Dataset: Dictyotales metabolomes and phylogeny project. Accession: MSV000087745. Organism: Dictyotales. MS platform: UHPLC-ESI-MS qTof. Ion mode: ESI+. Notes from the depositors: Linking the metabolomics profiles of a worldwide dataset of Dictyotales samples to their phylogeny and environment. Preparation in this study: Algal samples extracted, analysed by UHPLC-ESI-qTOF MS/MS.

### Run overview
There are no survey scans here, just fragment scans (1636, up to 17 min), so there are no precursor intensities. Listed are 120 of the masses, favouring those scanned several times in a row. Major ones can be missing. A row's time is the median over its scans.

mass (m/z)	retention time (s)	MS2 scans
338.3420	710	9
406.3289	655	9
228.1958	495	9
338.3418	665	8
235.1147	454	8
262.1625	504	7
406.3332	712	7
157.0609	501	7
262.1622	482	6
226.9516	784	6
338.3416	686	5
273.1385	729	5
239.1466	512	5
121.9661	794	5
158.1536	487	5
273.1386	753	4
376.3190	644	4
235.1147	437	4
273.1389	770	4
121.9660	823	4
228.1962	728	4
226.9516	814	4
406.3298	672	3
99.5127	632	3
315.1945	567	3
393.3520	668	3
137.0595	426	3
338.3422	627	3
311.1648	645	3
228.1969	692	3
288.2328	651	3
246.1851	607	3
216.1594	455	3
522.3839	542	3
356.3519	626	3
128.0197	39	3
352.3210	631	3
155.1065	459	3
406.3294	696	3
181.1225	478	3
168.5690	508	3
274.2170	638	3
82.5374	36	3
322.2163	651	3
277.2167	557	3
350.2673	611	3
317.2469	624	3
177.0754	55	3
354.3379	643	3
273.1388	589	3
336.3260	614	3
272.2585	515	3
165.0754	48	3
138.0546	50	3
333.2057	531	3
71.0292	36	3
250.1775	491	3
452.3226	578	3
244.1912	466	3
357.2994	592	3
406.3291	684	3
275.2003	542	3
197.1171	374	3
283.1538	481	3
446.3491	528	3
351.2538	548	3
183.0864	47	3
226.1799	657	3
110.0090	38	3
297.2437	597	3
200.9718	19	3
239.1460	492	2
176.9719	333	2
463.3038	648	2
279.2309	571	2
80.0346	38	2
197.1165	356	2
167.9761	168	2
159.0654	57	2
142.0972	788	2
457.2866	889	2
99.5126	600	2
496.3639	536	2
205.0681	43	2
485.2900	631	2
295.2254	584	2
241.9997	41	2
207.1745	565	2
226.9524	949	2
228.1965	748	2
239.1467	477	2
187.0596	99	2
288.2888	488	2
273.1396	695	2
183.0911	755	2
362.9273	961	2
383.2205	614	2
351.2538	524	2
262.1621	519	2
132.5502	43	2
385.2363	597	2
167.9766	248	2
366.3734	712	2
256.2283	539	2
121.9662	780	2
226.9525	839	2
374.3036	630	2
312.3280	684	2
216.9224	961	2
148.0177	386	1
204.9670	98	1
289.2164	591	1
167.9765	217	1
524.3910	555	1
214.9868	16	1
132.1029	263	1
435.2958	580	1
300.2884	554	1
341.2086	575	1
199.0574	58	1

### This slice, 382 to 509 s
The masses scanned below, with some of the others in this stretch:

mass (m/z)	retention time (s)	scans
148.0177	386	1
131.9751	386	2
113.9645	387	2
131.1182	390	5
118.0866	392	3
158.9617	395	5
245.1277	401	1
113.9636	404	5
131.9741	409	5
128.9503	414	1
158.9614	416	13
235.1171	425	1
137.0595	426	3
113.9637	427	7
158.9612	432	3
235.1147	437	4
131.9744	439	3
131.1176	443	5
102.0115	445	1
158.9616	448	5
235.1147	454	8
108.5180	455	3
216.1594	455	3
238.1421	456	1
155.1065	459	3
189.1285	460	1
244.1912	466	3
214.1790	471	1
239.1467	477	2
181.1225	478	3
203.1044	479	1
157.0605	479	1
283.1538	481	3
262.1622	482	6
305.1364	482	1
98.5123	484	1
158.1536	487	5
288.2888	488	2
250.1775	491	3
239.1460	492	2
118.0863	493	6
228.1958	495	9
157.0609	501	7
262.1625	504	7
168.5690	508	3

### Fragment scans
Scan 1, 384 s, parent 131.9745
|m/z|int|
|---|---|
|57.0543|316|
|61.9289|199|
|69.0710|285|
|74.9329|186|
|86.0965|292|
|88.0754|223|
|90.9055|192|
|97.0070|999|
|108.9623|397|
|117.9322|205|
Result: Not annotated.

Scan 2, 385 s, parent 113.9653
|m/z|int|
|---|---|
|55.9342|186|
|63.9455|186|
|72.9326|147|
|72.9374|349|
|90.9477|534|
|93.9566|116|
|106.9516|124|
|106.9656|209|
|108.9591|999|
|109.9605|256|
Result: Reads as inorganic or metal-containing ion.

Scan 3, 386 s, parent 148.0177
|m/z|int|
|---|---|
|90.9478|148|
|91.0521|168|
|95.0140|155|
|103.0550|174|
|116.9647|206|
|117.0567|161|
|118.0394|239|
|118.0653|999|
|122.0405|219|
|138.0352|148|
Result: No annotation.

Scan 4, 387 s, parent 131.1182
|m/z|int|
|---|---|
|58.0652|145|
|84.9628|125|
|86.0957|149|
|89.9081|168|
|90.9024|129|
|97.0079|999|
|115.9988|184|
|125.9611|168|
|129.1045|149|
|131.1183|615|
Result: Best ion formula, uncertain: C6H15N2O+. This scan alone may not settle the call. Some main peaks are unassigned, so the spectrum may be mixed.

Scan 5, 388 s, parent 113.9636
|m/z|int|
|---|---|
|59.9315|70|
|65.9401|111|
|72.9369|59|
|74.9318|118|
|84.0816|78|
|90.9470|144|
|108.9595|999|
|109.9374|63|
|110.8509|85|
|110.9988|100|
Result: Reads as inorganic or metal-containing ion.

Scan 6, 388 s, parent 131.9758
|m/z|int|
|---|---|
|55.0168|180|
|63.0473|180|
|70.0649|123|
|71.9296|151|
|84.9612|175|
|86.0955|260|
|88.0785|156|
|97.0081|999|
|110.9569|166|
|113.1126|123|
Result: No confident match or formula.

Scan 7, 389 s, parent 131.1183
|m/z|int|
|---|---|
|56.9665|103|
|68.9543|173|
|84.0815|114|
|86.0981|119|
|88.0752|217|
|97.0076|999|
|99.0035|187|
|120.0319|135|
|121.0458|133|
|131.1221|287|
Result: Best ion formula, uncertain: C6H15N2O+. This scan alone may not settle the call. Some main peaks are unassigned, so the spectrum may be mixed.

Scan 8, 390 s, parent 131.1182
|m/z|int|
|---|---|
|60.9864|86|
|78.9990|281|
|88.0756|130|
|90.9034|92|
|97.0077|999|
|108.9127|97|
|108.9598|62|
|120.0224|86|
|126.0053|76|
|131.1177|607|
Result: Best ion formula, uncertain: C6H15N2O+. This scan alone may not settle the call. Some main peaks are unassigned, so the spectrum may be mixed.

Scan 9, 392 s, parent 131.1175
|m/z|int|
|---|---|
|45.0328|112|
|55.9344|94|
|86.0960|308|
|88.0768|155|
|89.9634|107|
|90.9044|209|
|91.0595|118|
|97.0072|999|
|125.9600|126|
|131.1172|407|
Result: Likely formula C6H14N2O ([M+H]+, ion C6H15N2O+). Some main peaks are unassigned, so the spectrum may be mixed.

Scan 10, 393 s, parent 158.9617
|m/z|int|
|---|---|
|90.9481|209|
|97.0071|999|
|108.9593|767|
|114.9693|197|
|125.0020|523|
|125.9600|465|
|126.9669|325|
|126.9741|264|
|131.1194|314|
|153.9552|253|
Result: Reads as salt cluster ion.

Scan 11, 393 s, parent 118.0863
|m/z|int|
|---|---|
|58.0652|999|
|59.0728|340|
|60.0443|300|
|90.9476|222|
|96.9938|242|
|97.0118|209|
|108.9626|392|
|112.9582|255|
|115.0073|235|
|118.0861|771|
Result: Composition C5H12NO2+; not identified further.

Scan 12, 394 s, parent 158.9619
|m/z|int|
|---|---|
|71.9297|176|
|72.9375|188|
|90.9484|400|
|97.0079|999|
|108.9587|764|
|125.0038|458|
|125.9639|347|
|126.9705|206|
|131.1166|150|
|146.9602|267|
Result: Reads as salt cluster ion.

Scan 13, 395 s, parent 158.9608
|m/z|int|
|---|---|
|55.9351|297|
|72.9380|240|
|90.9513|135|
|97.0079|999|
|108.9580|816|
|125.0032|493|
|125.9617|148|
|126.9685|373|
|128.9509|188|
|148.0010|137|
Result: Reads as inorganic or metal-containing ion.

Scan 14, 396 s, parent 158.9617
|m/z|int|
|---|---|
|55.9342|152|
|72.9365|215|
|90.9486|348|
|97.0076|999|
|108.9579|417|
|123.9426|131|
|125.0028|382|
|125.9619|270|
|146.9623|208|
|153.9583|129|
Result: Reads as salt cluster ion.

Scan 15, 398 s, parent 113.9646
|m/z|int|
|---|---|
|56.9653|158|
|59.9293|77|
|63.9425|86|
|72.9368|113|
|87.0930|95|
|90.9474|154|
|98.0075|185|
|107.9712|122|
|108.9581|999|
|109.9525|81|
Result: Reads as inorganic or metal-containing ion.

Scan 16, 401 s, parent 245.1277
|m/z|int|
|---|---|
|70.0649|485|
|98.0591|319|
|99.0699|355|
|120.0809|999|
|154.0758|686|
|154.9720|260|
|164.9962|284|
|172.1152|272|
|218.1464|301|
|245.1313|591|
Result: Mass differences fit C6H10O4 to 99.0699. Low-mass fragments fit 120.0809 C8H10N+, 70.0649 C4H8N+. Often a marker: 120.0809 (phenylalanine immonium), 70.0649 (proline immonium); isomers are possible.

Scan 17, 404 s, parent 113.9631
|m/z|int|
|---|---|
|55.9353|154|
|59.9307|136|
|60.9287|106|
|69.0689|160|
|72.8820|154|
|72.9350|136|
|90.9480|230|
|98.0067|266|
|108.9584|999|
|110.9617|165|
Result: Reads as inorganic or metal-containing ion.

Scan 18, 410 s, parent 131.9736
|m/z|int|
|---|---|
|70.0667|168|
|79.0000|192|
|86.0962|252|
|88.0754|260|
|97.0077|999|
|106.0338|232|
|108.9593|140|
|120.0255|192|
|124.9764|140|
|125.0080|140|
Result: Unassigned.

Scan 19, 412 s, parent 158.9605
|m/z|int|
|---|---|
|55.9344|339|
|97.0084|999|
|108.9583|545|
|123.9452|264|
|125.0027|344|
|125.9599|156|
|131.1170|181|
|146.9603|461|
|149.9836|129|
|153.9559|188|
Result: Reads as inorganic or metal-containing ion.

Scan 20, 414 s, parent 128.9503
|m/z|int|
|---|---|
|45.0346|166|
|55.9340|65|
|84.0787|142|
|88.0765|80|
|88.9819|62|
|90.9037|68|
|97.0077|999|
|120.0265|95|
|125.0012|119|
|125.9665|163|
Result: Best ion formula, uncertain: C2H3Cl2O2+. Some main peaks are unassigned, so the spectrum may be mixed.

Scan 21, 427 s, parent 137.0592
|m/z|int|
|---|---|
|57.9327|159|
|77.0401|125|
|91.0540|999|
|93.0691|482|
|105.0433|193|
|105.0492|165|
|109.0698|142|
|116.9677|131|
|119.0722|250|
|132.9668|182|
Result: Composition C8H9O2+; not identified further.

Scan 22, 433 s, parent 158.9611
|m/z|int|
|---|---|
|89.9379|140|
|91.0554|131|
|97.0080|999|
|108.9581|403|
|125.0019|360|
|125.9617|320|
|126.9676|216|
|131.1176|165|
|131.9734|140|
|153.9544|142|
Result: Reads as inorganic or metal-containing ion.

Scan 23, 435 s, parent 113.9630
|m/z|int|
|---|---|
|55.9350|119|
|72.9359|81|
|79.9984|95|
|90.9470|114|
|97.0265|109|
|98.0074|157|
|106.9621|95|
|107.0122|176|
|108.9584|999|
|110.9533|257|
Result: Reads as inorganic or metal-containing ion.

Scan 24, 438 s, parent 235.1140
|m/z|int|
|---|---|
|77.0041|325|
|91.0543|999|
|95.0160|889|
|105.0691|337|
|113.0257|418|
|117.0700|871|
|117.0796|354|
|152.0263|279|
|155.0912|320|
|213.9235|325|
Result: Low-mass fragments fit 117.0700 C9H9+, 105.0691 C8H9+, 91.0543 C7H7+. Often a marker: 91.0543 (benzyl or tropylium); isomers are possible.

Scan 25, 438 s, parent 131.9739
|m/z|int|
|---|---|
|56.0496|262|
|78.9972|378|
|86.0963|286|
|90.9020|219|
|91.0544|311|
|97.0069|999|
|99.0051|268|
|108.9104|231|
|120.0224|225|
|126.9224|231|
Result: No confident match or formula.

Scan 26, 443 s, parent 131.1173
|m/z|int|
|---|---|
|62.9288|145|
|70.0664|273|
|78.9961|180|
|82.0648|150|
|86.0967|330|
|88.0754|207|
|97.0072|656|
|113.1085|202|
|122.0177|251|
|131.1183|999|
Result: Likely formula C6H14N2O ([M+H]+, ion C6H15N2O+).

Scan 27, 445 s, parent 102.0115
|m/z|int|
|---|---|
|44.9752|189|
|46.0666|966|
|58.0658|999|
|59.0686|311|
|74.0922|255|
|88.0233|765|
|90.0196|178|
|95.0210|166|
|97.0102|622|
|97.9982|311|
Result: No annotation.

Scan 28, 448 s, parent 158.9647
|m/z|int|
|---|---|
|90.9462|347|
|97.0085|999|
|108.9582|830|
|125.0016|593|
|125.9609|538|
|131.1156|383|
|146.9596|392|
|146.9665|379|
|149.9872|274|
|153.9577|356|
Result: Reads as salt cluster ion. This scan alone may not settle the call.

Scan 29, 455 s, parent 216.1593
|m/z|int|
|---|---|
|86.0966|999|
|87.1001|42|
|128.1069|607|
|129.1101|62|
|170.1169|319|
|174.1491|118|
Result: C11H21NO3, [M+H]+: Ethyl 3-(N-butylacetamido)propionate or an isomer (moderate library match). CCCCN(CCC(=O)OCC)C(C)=O.
Annotated peaks: m/z 174.1491 C9H20NO2+ loss of C2H2O; m/z 170.1169 C9H16NO2+ loss of C2H6O; m/z 128.1069 C7H14NO+ loss of C4H8O2; m/z 86.0966 C5H12N+

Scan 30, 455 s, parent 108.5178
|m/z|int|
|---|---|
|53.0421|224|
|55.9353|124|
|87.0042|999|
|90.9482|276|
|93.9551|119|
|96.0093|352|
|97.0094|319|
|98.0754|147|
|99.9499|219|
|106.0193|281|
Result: Not annotated.

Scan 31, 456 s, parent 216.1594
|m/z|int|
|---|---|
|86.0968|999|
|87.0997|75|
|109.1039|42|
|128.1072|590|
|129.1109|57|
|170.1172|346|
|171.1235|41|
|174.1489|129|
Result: Ethyl 3-(N-butylacetamido)propionate, CCCCN(CCC(=O)OCC)C(C)=O; C11H21NO3, [M+H]+. No standard was run.
Annotated peaks: m/z 174.1489 C9H20NO2+ loss of C2H2O; m/z 170.1172 C9H16NO2+ loss of C2H6O; m/z 128.1072 C7H14NO+ (piece *CN(CCCC)C(C)=O); m/z 86.0968 C5H12N+
Chance of each structure for C11H21NO3 [M+H]+: Ethyl 3-(N-butylacetamido)propionate, CCCCN(CCC(=O)OCC)C(C)=O (0.91); other (0.09)

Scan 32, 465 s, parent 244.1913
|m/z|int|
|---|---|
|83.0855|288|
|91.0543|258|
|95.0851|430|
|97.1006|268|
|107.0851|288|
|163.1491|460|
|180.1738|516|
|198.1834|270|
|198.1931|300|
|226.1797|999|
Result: Likely formula C13H25NO3 ([M+H]+, ion C13H26NO3+).
Annotated peaks: m/z 226.1797 C13H24NO2+ loss of H2O; m/z 180.1738 C12H22N+ loss of CH2O2 + H2O; m/z 163.1491 C12H19+; m/z 107.0851 C8H11+; m/z 97.1006 C7H13+; m/z 95.0851 C7H11+; m/z 91.0543 C7H7+; m/z 83.0855 C6H11+
Chance of each structure for C13H25NO3 [M+H]+: N-Undecanoylglycine, CCCCCCCCCCC(=O)NCC(=O)O (0.14); other (0.86)

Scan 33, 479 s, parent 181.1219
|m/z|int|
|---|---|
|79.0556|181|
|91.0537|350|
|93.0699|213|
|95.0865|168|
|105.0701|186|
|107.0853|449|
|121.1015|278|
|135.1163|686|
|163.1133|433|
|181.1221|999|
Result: Likely formula C11H16O2 ([M+H]+, ion C11H17O2+).
Annotated peaks: m/z 181.1221 C11H17O2+ (precursor); m/z 135.1163 C10H15+ loss of CH2O2; m/z 121.1015 C9H13+ loss of C2H4O2; m/z 107.0853 C8H11+ loss of C3H6O2; m/z 105.0701 C8H9+ loss of C3H8O2; m/z 95.0865 C7H11+ loss of C4H6O2; m/z 93.0699 C7H9+ loss of C4H8O2; m/z 91.0537 C7H7+ loss of C4H10O2
Chance of each structure for C11H16O2 [M+H]+: Dihydroactinidiolide, CC1(C)CCCC2(C)OC(=O)C=C12 (0.14); other (0.86)

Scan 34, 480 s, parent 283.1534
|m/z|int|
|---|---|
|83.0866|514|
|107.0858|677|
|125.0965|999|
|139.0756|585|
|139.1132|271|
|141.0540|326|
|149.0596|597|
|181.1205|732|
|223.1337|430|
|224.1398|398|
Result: Composition C15H23O5+; not identified further.
Annotated peaks: m/z 224.1398 C13H20O3+•; m/z 223.1337 C13H19O3+ loss of C2H4O2; m/z 149.0596 C9H9O2+; m/z 141.0540 C7H9O3+; m/z 139.0756 C8H11O2+; m/z 125.0965 C8H13O+; m/z 107.0858 C8H11+
Chance of each structure for C15H22O5 [M+H]+: CC(=O)OC1CCC(C)(C)C23C=CC(C)(OO2)OC13C (0.10); [(E)-6,6-dimethyl-2,7,10-trioxoundec-8-en-3-yl] acetate, CC(=O)C=CC(=O)C(C)(C)CCC(OC(C)=O)C(C)=O (0.06); other (0.84)

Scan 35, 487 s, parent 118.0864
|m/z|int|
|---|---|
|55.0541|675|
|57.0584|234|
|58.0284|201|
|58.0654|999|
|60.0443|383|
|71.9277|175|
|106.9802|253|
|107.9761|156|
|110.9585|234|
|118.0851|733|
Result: Composition C5H12NO2+; not identified further.
Annotated peaks: m/z 118.0851 C5H12NO2+ (precursor); m/z 60.0443 C2H6NO+ loss of C3H6O; m/z 58.0654 C3H8N+ loss of C2H4O2; m/z 58.0284 C2H4NO+ loss of C3H8O; m/z 55.0541 C4H7+ loss of CH5NO2

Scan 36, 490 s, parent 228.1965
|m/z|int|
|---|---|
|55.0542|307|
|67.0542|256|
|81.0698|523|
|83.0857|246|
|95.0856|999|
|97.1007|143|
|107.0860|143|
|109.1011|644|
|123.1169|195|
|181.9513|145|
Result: Composition C13H26NO2+; not identified further.
Annotated peaks: m/z 123.1169 C9H15+; m/z 109.1011 C8H13+; m/z 107.0860 C8H11+; m/z 97.1007 C7H13+; m/z 95.0856 C7H11+; m/z 83.0857 C6H11+; m/z 81.0698 C6H9+; m/z 67.0542 C5H7+; m/z 55.0542 C4H7+

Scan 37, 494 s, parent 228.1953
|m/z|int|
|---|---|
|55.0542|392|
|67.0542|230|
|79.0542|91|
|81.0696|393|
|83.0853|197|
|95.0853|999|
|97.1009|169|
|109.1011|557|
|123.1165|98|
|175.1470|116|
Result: Composition C13H26NO2+; not identified further.
Annotated peaks: m/z 123.1165 C9H15+; m/z 109.1011 C8H13+; m/z 97.1009 C7H13+; m/z 95.0853 C7H11+; m/z 83.0853 C6H11+; m/z 81.0696 C6H9+; m/z 79.0542 C6H7+; m/z 67.0542 C5H7+; m/z 55.0542 C4H7+

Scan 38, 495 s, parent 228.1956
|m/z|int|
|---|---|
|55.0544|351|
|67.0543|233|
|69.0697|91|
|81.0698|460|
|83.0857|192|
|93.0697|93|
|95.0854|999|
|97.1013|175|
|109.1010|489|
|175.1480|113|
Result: Composition C13H26NO2+; not identified further. Class: Fatty Acyls.
Annotated peaks: m/z 175.1480 C13H19+ loss of 2 H2O + NH3; m/z 109.1010 C8H13+; m/z 97.1013 C7H13+; m/z 95.0854 C7H11+; m/z 93.0697 C7H9+; m/z 83.0857 C6H11+; m/z 81.0698 C6H9+; m/z 69.0697 C5H9+; m/z 67.0543 C5H7+; m/z 55.0544 C4H7+

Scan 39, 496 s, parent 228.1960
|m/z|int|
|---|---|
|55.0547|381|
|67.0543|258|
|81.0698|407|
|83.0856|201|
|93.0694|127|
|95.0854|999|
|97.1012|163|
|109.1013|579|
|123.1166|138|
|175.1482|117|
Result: Composition C13H26NO2+; not identified further. Class: Fatty Acyls.
Annotated peaks: m/z 175.1482 C13H19+ loss of 2 H2O + NH3; m/z 123.1166 C9H15+; m/z 109.1013 C8H13+; m/z 97.1012 C7H13+; m/z 95.0854 C7H11+; m/z 93.0694 C7H9+; m/z 83.0856 C6H11+; m/z 81.0698 C6H9+; m/z 67.0543 C5H7+; m/z 55.0547 C4H7+

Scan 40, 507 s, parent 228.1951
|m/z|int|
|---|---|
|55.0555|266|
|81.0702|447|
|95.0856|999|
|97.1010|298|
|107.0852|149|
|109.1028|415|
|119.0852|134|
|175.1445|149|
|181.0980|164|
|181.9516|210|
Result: Composition C13H26NO2+; not identified further.
Annotated peaks: m/z 119.0852 C9H11+; m/z 107.0852 C8H11+; m/z 97.1010 C7H13+; m/z 95.0856 C7H11+; m/z 81.0702 C6H9+

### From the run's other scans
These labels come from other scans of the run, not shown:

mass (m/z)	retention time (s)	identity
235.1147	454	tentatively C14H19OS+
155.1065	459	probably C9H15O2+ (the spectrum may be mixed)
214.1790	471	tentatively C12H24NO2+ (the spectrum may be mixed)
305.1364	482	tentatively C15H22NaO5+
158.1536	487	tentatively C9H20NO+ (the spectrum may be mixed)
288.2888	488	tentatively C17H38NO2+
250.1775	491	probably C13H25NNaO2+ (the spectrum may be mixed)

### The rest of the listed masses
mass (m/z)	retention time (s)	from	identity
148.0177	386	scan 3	unknown
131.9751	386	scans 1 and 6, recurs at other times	unknown (perhaps background, or a peak's tail)
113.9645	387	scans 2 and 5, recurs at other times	probably an inorganic or metal-containing ion (perhaps background, or a peak's tail)
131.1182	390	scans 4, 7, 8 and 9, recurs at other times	probably C6H14N2O [M+H]+ (the spectrum may be mixed) (perhaps background, or a peak's tail)
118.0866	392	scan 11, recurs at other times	probably C5H12NO2+ (perhaps background, or a peak's tail)
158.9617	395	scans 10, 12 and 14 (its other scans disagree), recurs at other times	probably a salt cluster ion (perhaps background, or a peak's tail)
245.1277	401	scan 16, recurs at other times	unknown (perhaps background, or a peak's tail)
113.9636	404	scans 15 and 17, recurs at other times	probably an inorganic or metal-containing ion (perhaps background, or a peak's tail)
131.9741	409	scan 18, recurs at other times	unknown (perhaps background, or a peak's tail)
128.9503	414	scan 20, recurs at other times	tentatively C2H3Cl2O2+ (the spectrum may be mixed) (perhaps background, or a peak's tail)
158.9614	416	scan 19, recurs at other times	probably an inorganic or metal-containing ion (perhaps background, or a peak's tail)
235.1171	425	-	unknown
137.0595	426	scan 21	probably C8H9O2+
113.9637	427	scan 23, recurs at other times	probably an inorganic or metal-containing ion (perhaps background, or a peak's tail)
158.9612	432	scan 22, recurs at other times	probably an inorganic or metal-containing ion (perhaps background, or a peak's tail)
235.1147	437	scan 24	unknown
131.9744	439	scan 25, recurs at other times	unknown (perhaps background, or a peak's tail)
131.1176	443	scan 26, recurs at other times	probably C6H14N2O [M+H]+ (perhaps background, or a peak's tail)
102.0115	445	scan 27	unknown
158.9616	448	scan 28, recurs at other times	probably a salt cluster ion (perhaps background, or a peak's tail)
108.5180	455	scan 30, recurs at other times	unknown (perhaps background, or a peak's tail)
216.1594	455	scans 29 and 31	Ethyl 3-(N-butylacetamido)propionate, C11H21NO3 [M+H]+
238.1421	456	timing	probably [M+Na]+ of the molecule that gives 216.1594 (Ethyl 3-(N-butylacetamido)propionate)
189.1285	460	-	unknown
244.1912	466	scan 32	probably C13H25NO3 [M+H]+
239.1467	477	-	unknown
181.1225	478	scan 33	probably C11H16O2 [M+H]+
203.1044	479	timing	probably [M+Na]+ of the molecule that gives 181.1225 (C11H16O2)
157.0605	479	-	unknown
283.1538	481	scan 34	C15H23O5+
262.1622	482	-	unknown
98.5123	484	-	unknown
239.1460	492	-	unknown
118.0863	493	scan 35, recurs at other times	C5H12NO2+ (perhaps background, or a peak's tail)
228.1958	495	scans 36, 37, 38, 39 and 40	C13H26NO2+
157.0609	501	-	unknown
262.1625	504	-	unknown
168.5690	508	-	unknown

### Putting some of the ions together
- At 455 s, 2 masses probably come from one molecule, Ethyl 3-(N-butylacetamido)propionate (C11H21NO3): 216.1594 [M+H]+ and 238.1421 [M+Na]+.
- At 478 s, 2 masses probably come from one molecule, C11H16O2: 181.1225 [M+H]+ and 203.1044 [M+Na]+.